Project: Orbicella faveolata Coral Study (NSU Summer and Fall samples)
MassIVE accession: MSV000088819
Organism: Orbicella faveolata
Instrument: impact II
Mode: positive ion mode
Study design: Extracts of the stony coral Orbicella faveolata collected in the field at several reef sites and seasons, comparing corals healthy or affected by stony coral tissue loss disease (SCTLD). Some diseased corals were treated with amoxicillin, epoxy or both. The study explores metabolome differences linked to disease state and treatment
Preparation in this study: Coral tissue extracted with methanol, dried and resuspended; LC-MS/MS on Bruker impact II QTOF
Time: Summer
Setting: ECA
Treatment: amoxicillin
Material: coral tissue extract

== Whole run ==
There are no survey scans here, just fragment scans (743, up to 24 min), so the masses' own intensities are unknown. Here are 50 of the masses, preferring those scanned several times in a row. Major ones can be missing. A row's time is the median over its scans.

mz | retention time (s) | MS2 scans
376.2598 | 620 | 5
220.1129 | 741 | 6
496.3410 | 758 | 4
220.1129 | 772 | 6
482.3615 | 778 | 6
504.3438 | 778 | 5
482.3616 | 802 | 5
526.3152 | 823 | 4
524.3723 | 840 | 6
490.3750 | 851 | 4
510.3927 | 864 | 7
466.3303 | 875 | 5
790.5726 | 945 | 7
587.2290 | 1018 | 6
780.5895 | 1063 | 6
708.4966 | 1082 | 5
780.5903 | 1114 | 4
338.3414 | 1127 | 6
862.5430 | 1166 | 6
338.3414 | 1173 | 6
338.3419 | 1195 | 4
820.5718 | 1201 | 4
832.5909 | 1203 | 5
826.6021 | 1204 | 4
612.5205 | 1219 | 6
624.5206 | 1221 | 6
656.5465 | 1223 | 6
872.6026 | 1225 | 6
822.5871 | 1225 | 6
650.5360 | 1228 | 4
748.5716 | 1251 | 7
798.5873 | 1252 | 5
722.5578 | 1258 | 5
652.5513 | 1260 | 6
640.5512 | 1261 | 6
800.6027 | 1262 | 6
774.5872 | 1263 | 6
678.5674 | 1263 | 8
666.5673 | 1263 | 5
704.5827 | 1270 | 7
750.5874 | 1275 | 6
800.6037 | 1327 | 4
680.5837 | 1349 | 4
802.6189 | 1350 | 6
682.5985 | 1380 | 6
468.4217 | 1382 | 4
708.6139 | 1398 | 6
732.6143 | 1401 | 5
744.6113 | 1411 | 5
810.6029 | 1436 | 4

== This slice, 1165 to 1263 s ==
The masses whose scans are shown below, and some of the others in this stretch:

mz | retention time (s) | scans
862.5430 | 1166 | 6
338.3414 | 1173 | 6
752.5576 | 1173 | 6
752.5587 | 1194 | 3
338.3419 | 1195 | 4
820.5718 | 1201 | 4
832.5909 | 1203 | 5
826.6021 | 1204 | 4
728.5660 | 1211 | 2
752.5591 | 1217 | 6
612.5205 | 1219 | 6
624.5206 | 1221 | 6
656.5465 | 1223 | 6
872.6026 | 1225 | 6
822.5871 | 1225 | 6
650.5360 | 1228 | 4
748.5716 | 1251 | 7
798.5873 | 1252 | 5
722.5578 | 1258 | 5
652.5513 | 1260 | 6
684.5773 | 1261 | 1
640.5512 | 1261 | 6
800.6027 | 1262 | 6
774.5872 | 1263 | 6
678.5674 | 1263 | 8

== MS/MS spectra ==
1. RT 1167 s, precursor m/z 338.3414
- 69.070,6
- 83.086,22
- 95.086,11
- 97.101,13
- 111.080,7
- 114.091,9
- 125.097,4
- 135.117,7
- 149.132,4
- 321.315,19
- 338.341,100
Peaks explained: 321.315 C22H41O+, 97.101 C7H13+, 95.086 C7H11+, 83.086 C6H11+. Tentatively the lipid FA 22:1 amide (C22H43NO, [M+H]+). (p = 0.52)

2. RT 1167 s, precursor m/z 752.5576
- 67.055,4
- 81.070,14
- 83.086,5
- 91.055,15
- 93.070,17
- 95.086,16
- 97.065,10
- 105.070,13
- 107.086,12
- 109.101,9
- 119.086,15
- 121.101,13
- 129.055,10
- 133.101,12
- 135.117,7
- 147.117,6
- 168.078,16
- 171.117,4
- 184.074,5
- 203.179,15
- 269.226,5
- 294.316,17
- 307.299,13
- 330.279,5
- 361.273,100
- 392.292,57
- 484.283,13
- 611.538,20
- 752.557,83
Fragments: 611.538 C41H71O3+, 392.292 C20H43NO4P+, 361.273 C23H37O3+, 93.070 C7H9+. C43H79NO7P+; most likely C43H78NO7P as [M+H]+. No structure assigned. (p = 0.98)

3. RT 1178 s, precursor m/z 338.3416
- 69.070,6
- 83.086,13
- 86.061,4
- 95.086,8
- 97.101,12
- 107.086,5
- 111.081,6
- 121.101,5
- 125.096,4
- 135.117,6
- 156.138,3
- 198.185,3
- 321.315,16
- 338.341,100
Peaks explained: 321.315 C22H41O+, 111.081 C7H11O+, 97.101 C7H13+, 95.086 C7H11+, 83.086 C6H11+, 69.070 C5H9+. Tentatively the lipid FA 22:1 amide (C22H43NO, [M+H]+). (p = 0.54)

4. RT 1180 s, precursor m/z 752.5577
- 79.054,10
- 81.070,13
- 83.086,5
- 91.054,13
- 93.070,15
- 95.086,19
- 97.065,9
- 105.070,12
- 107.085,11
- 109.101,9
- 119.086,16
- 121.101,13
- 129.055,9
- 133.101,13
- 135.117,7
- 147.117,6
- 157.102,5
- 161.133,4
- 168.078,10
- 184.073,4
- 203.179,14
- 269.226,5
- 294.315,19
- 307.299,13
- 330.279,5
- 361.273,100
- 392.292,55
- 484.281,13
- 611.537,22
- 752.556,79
Fragments: 611.537 C41H71O3+, 392.292 C20H43NO4P+, 361.273 C23H37O3+, 294.315 C20H40N+, 119.086 C9H11+, 95.086 C7H11+. C43H79NO7P+; most likely C43H78NO7P as [M+H]+. No structure assigned. (p = 0.98)

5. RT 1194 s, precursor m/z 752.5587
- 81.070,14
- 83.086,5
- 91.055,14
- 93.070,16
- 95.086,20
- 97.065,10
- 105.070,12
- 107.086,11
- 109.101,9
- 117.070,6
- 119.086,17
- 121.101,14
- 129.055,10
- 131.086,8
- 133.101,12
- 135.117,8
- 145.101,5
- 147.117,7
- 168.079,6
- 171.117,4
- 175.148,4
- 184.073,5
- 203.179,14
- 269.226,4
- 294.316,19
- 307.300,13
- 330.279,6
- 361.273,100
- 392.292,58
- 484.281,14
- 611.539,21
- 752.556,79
Assigned ions: 611.539 C41H71O3+, 392.292 C20H43NO4P+, 361.273 C23H37O3+, 294.316 C20H40N+, 119.086 C9H11+, 95.086 C7H11+. Likely the lipid PE O-38:5 (C43H78NO7P, [M+H]+). (p = 0.88)

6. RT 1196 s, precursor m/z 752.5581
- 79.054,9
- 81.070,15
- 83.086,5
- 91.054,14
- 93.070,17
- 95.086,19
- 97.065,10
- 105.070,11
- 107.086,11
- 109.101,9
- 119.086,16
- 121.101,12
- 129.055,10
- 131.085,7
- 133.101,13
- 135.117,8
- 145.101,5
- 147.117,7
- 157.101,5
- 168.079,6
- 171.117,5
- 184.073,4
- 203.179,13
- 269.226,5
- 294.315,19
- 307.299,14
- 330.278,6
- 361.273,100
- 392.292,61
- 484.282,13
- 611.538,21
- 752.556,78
C43H79NO7P+; most likely C43H78NO7P as [M+H]+. No structure assigned. (p = 0.99) Likely class: Glycerophospholipids.

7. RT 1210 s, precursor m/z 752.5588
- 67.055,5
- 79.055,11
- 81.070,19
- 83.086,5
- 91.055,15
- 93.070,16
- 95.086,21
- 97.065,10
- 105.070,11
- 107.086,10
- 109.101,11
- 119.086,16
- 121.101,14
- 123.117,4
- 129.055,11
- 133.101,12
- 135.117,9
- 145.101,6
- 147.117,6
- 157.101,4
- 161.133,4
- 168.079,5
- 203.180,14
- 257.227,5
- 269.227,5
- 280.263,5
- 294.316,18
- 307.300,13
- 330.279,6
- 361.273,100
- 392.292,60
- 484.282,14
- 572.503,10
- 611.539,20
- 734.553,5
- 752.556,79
C43H79NO7P+; most likely C43H78NO7P as [M+H]+. No structure assigned. (p = 0.98)

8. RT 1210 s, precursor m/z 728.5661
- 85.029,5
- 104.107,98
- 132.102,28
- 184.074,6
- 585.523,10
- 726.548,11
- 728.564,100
Tentative formulas, best first: C41H78NO9+ 0.56. The first would be C41H77NO9 as [M+H]+. Assuming C41H78NO9+: assigned ions: 585.523 C39H69O3+, 132.102 C6H14NO2+, 104.107 C5H14NO+.

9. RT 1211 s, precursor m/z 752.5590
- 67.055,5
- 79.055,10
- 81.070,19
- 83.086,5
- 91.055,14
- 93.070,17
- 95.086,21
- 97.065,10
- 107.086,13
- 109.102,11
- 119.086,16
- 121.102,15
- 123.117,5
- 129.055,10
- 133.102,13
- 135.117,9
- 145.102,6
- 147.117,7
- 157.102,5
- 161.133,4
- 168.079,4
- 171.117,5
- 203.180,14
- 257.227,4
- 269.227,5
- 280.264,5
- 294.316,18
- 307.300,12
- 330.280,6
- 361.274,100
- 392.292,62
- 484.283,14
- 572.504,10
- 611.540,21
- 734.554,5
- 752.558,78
Peaks explained: 392.292 C20H43NO4P+, 361.274 C23H37O3+. C43H79NO7P+; most likely C43H78NO7P as [M+H]+. No structure assigned. (p = 0.91) Likely class: Glycerophospholipids.

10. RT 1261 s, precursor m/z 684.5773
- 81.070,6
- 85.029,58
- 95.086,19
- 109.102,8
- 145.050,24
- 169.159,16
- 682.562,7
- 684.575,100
Small ions: 109.102 C8H13+, 95.086 C7H11+, 85.029 C4H5O2+, 81.070 C6H9+.

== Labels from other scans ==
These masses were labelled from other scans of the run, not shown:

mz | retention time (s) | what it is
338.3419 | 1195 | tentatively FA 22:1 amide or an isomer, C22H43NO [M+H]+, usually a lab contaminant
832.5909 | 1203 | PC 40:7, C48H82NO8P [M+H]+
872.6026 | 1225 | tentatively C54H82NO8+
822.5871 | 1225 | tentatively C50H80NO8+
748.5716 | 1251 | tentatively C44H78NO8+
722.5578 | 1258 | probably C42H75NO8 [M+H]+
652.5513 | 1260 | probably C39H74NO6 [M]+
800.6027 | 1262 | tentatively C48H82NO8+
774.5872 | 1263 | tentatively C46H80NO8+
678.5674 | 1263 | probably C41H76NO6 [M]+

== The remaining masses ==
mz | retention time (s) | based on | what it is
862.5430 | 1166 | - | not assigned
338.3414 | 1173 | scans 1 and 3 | tentatively FA 22:1 amide, C22H43NO [M+H]+, usually a lab contaminant
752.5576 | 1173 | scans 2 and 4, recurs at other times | probably C43H78NO7P [M+H]+ (perhaps background, or a peak's tail)
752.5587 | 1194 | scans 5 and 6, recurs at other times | likely PE O-38:5, C43H78NO7P [M+H]+ (perhaps background, or a peak's tail)
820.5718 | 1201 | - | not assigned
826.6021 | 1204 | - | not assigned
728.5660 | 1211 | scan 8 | not assigned
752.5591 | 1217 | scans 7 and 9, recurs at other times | probably C43H78NO7P [M+H]+ (perhaps background, or a peak's tail)
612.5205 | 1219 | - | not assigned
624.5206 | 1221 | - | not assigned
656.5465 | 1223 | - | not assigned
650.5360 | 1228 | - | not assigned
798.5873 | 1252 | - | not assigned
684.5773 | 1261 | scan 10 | not assigned
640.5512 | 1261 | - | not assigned